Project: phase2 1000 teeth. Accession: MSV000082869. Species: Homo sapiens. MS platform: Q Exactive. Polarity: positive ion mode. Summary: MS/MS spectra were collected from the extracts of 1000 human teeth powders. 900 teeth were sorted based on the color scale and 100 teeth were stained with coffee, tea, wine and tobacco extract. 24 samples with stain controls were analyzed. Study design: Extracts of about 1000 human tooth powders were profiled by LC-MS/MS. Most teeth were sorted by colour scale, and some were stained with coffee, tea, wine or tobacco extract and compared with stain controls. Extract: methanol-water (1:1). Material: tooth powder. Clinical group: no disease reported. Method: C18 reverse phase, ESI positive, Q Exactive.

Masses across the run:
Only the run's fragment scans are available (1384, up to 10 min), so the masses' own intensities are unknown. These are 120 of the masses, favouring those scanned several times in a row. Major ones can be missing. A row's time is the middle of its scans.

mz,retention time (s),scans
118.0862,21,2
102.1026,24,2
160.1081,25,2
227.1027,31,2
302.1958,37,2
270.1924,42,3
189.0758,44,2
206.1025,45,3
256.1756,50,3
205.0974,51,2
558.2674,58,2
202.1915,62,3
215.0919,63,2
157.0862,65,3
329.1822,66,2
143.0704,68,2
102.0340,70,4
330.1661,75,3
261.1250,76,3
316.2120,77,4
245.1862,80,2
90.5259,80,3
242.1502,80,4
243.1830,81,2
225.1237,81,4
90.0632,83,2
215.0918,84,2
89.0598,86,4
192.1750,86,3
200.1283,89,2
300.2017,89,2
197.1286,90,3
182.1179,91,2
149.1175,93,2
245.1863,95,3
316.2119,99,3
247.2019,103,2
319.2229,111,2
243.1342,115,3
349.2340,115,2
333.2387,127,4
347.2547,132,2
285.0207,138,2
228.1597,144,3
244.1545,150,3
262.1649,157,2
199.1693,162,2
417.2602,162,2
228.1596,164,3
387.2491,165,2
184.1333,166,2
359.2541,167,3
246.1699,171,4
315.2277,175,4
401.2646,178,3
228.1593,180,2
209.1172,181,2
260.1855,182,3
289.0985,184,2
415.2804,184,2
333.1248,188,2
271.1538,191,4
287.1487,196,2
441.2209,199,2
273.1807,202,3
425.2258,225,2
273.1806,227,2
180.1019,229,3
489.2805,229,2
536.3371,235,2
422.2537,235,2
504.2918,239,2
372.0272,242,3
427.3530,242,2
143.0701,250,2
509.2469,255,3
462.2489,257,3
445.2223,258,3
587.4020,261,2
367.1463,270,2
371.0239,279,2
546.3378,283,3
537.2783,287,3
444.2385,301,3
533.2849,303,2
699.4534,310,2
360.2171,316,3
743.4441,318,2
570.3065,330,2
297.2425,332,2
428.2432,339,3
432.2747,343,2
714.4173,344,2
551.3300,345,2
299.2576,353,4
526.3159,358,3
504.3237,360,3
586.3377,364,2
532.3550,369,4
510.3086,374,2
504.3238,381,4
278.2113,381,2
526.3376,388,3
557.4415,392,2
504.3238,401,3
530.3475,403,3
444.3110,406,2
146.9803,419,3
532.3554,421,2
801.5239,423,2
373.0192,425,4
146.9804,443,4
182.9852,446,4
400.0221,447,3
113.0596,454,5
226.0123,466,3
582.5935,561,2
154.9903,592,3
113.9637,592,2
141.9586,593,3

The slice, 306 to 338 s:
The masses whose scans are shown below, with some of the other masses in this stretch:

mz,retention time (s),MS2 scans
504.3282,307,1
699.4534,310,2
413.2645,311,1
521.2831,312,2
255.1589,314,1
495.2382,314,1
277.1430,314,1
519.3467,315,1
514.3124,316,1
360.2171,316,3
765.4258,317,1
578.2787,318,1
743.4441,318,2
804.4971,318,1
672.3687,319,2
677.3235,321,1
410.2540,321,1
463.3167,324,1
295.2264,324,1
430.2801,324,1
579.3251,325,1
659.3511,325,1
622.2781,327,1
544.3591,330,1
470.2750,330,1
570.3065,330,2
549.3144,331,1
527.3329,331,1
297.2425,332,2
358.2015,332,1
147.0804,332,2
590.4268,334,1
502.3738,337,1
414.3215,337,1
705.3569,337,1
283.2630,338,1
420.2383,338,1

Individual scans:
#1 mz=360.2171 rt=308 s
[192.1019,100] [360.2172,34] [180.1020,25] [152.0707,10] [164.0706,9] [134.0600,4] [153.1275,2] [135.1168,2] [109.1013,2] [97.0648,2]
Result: Composition C21H30NO4+; not identified further. Confidence 1.00.
Peak assignments: 152.0707 C8H10NO2+; 164.0706 C9H10NO2+; 180.1020 C10H14NO2+; 192.1019 C11H14NO2+; 360.2172 C21H30NO4+ precursor

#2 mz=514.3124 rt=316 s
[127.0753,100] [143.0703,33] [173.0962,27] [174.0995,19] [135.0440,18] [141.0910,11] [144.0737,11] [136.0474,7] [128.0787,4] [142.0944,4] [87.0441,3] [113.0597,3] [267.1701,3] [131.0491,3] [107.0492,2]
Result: Candidate ion formulas, none certain: C25H44N3O8+, score 0.19.

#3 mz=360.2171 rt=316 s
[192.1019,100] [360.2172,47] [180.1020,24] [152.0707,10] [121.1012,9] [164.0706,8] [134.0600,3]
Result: Composition C21H30NO4+; not identified further. Confidence 1.00.
Peak assignments: 121.1012 C9H13+; 152.0707 C8H10NO2+; 164.0706 C9H10NO2+; 180.1020 C10H14NO2+; 192.1019 C11H14NO2+; 360.2172 C21H30NO4+ precursor

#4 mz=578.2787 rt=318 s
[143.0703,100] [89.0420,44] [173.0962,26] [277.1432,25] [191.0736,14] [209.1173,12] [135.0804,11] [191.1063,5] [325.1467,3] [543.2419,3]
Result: C30H44NO8S+; most likely C30H40O8S as [M+NH4]+. No structure assigned. Confidence 0.97.
Possible structures for C30H40O8S [M+NH4]+ (probability): 0.12 C=C(C)C(=O)OCC(O)COc1ccc(C(C)(C)c2ccc(OCC(O)COC(=O)C(C)(C)SC)cc2)cc1 (in silico); 0.88 something else
Peak assignments: 89.0420 C4H9S+; 135.0804 C9H11O+; 143.0703 C7H11O3+; 173.0962 C12H13O+; 191.0736 C8H15O3S+; 191.1063 C12H15O2+; 209.1173 C12H17O3+; 277.1432 C16H21O4+

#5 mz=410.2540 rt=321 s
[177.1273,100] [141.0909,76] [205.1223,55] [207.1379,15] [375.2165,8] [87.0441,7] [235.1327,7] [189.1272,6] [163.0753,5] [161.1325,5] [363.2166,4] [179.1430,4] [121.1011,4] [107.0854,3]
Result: Tentative composition C22H36NO6+. Confidence 0.81.
Peak assignments: 87.0441 C4H7O2+; 141.0909 C8H13O2+; 161.1325 C12H17+; 163.0753 C10H11O2+; 177.1273 C12H17O+; 189.1272 C13H17O+; 205.1223 C13H17O2+; 207.1379 C13H19O2+; 235.1327 C14H19O3+; 375.2165 C22H31O5+ loss of H2O + NH3

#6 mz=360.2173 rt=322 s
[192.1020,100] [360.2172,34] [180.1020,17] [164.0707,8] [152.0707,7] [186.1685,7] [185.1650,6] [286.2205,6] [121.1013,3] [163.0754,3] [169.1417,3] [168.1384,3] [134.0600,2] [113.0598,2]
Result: Composition C21H30NO4+; not identified further. Confidence 1.00.
Peak assignments: 152.0707 C8H10NO2+; 164.0707 C9H10NO2+; 180.1020 C10H14NO2+; 192.1020 C11H14NO2+; 360.2172 C21H30NO4+ precursor

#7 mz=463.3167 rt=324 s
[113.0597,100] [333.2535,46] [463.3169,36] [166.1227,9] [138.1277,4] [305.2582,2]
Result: C26H43N2O5+; most likely C26H42N2O5 as [M+H]+. No structure assigned. Confidence 0.73.
Peak assignments: 113.0597 C6H9O2+; 166.1227 C10H16NO+; 333.2535 C20H33N2O2+; 463.3169 C26H43N2O5+ precursor

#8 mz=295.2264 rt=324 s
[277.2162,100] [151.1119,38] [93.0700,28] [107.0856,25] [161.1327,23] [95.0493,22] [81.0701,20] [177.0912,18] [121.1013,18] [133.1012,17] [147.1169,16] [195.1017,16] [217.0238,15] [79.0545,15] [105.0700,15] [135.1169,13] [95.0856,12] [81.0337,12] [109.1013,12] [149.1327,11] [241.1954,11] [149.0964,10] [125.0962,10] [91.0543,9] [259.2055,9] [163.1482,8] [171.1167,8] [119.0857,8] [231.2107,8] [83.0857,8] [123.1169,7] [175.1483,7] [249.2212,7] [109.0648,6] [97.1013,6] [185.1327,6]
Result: C18H31O3+; most likely C18H30O3 as [M+H]+. No structure assigned. Confidence 0.84.
Peak assignments: 79.0545 C6H7+; 81.0337 C5H5O+; 81.0701 C6H9+; 83.0857 C6H11+; 91.0543 C7H7+; 93.0700 C7H9+; 95.0493 C6H7O+; 95.0856 C7H11+; 97.1013 C7H13+; 105.0700 C8H9+; 107.0856 C8H11+; 109.0648 C7H9O+; 109.1013 C8H13+; 119.0857 C9H11+; 121.1013 C9H13+; 123.1169 C9H15+; 125.0962 C8H13O+; 133.1012 C10H13+; 135.1169 C10H15+; 147.1169 C11H15+; 149.0964 C10H13O+; 149.1327 C11H17+; 151.1119 C10H15O+; 161.1327 C12H17+; 163.1482 C12H19+; 175.1483 C13H19+; 195.1017 C11H15O3+; 231.2107 C17H27+ loss of CH2O2 + H2O; 241.1954 C18H25+ loss of 3 H2O; 249.2212 C17H29O+ loss of CH2O2; 259.2055 C18H27O+ loss of 2 H2O; 277.2162 C18H29O2+ loss of H2O

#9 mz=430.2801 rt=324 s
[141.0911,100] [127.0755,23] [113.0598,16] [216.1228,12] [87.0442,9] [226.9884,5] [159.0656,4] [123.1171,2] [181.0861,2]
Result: Tentative composition C22H40NO7+. Confidence 0.64.
Peak assignments: 87.0442 C4H7O2+; 113.0598 C6H9O2+; 127.0755 C7H11O2+; 141.0911 C8H13O2+; 159.0656 C7H11O4+; 216.1228 C10H18NO4+

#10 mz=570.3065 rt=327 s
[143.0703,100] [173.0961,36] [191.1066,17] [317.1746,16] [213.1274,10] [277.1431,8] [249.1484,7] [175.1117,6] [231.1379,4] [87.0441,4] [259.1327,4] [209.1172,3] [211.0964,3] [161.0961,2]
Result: C32H44NO8+; most likely C32H40O8 as [M+NH4]+. No structure assigned. Confidence 0.97. Class: Benzene and substituted derivatives.
Peak assignments: 87.0441 C4H7O2+; 143.0703 C7H11O3+; 173.0961 C12H13O+; 175.1117 C12H15O+; 191.1066 C12H15O2+; 213.1274 C15H17O+; 231.1379 C15H19O2+; 249.1484 C15H21O3+; 259.1327 C16H19O3+; 277.1431 C16H21O4+; 317.1746 C19H25O4+

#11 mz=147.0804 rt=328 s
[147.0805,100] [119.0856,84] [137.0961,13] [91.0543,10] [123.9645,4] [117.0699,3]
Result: Composition C10H11O+; not identified further. Confidence 1.00.
Peak assignments: 91.0543 C7H7+ loss of C3H4O; 119.0856 C9H11+ loss of CO; 147.0805 C10H11O+ precursor

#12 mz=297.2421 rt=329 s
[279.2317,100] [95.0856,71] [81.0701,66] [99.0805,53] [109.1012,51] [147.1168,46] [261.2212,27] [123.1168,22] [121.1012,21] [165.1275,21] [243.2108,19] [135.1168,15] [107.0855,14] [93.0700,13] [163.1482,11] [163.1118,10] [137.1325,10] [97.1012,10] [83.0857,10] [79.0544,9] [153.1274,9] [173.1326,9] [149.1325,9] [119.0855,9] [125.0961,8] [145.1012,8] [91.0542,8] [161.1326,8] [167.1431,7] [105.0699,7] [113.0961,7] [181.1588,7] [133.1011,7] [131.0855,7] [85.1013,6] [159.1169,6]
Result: Composition C18H33O3+; not identified further. Confidence 1.00.
Peak assignments: 79.0544 C6H7+; 81.0701 C6H9+; 83.0857 C6H11+; 85.1013 C6H13+; 91.0542 C7H7+; 93.0700 C7H9+; 95.0856 C7H11+; 97.1012 C7H13+; 99.0805 C6H11O+; 105.0699 C8H9+; 107.0855 C8H11+; 109.1012 C8H13+; 113.0961 C7H13O+; 119.0855 C9H11+; 121.1012 C9H13+; 123.1168 C9H15+; 125.0961 C8H13O+; 131.0855 C10H11+; 133.1011 C10H13+; 135.1168 C10H15+; 137.1325 C10H17+; 145.1012 C11H13+; 147.1168 C11H15+; 149.1325 C11H17+; 153.1274 C10H17O+; 159.1169 C12H15+; 161.1326 C12H17+; 163.1118 C11H15O+; 163.1482 C12H19+; 165.1275 C11H17O+; 167.1431 C11H19O+; 181.1588 C12H21O+; 243.2108 C18H27+ loss of 3 H2O; 261.2212 C18H29O+ loss of 2 H2O; 279.2317 C18H31O2+ loss of H2O

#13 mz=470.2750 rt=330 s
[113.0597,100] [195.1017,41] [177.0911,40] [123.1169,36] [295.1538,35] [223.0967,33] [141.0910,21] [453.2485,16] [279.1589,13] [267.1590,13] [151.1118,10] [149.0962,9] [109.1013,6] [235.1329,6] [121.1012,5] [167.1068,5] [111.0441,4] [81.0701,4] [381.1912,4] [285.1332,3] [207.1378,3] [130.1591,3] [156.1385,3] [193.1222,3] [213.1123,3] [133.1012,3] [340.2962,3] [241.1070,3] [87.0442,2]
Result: C24H40NO8+; most likely C24H36O8 as [M+NH4]+. No structure assigned. Confidence 0.95.
Peak assignments: 81.0701 C6H9+; 109.1013 C8H13+; 111.0441 C6H7O2+; 113.0597 C6H9O2+; 121.1012 C9H13+; 123.1169 C9H15+; 141.0910 C8H13O2+; 149.0962 C10H13O+; 151.1118 C10H15O+; 167.1068 C10H15O2+; 177.0911 C11H13O2+; 195.1017 C11H15O3+; 223.0967 C12H15O4+; 235.1329 C14H19O3+; 267.1590 C15H23O4+; 279.1589 C16H23O4+; 295.1538 C16H23O5+; 453.2485 C24H37O8+ loss of NH3

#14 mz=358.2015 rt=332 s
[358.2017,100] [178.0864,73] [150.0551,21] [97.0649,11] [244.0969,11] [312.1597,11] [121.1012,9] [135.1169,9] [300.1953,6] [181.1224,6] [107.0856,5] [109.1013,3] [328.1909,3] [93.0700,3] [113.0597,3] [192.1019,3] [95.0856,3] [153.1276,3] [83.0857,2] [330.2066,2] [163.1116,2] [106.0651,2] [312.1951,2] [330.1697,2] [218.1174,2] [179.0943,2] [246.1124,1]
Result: Composition C21H28NO4+; not identified further. Confidence 1.00.
Peak assignments: 93.0700 C7H9+; 97.0649 C6H9O+; 107.0856 C8H11+; 109.1013 C8H13+; 113.0597 C6H9O2+; 121.1012 C9H13+; 135.1169 C10H15+; 150.0551 C8H8NO2+; 178.0864 C10H12NO2+; 181.1224 C11H17O2+; 192.1019 C11H14NO2+; 244.0969 C14H14NO3+; 300.1953 C19H26NO2+ loss of C2H2O2; 312.1597 C19H22NO3+ loss of C2H6O; 328.1909 C20H26NO3+ loss of CH2O; 358.2017 C21H28NO4+ precursor

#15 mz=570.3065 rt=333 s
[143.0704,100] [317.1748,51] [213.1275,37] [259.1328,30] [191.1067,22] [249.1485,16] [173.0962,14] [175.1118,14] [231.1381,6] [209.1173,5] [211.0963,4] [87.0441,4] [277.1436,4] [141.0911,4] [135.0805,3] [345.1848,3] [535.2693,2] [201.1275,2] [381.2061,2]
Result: C32H44NO8+; most likely C32H40O8 as [M+NH4]+. No structure assigned. Confidence 0.96. Class: Benzene and substituted derivatives.
Peak assignments: 143.0704 C7H11O3+; 173.0962 C12H13O+; 175.1118 C12H15O+; 191.1067 C12H15O2+; 209.1173 C12H17O3+; 211.0963 C11H15O4+; 213.1275 C15H17O+; 231.1381 C15H19O2+; 249.1485 C15H21O3+; 259.1328 C16H19O3+; 317.1748 C19H25O4+

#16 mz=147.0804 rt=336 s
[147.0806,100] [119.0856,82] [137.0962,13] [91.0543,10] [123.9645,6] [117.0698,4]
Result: Composition C10H11O+; not identified further. Confidence 1.00.
Peak assignments: 91.0543 C7H7+ loss of C3H4O; 117.0698 C9H9+ loss of CH2O; 119.0856 C9H11+ loss of CO; 147.0806 C10H11O+ precursor

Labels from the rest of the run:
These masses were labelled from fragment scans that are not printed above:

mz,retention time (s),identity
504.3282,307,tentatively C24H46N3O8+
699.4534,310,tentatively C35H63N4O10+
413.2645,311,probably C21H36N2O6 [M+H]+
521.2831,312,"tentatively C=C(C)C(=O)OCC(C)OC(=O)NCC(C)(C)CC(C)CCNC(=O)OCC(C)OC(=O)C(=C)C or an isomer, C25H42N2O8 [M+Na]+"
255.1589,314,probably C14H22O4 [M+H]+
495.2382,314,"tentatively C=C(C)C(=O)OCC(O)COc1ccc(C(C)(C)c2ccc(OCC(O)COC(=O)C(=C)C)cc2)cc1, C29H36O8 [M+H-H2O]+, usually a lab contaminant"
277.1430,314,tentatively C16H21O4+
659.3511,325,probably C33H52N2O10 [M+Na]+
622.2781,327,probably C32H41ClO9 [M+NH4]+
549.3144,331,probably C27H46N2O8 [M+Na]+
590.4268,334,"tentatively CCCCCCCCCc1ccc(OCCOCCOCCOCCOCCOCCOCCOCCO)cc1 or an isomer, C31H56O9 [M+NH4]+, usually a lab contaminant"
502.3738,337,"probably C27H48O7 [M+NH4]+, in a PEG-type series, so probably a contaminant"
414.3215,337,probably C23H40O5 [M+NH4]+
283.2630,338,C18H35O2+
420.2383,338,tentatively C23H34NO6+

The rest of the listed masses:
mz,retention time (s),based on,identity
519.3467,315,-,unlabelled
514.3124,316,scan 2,unlabelled
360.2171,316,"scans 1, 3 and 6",C21H30NO4+
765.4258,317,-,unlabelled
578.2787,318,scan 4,probably C30H40O8S [M+NH4]+
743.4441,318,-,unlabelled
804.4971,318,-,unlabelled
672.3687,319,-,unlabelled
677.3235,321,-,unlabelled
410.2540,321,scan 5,tentatively C22H36NO6+
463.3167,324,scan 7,probably C26H42N2O5 [M+H]+
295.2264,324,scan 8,probably C18H30O3 [M+H]+
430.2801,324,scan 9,tentatively C22H40NO7+
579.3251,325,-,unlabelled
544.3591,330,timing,probably [M+NH4]+ of the molecule that gives 549.3144 (C27H46N2O8)
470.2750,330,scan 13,probably C24H36O8 [M+NH4]+
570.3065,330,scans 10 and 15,probably C32H40O8 [M+NH4]+
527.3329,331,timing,probably [M+H]+ of the molecule that gives 549.3144 (C27H46N2O8)
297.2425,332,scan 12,C18H33O3+
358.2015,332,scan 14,C21H28NO4+
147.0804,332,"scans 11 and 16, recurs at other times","C10H11O+ (perhaps background, or a peak's tail)"
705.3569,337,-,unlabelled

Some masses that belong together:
- At 331 s, 3 masses probably come from one molecule, C27H46N2O8: 549.3144 [M+Na]+, 527.3329 [M+H]+ and 544.3591 [M+NH4]+.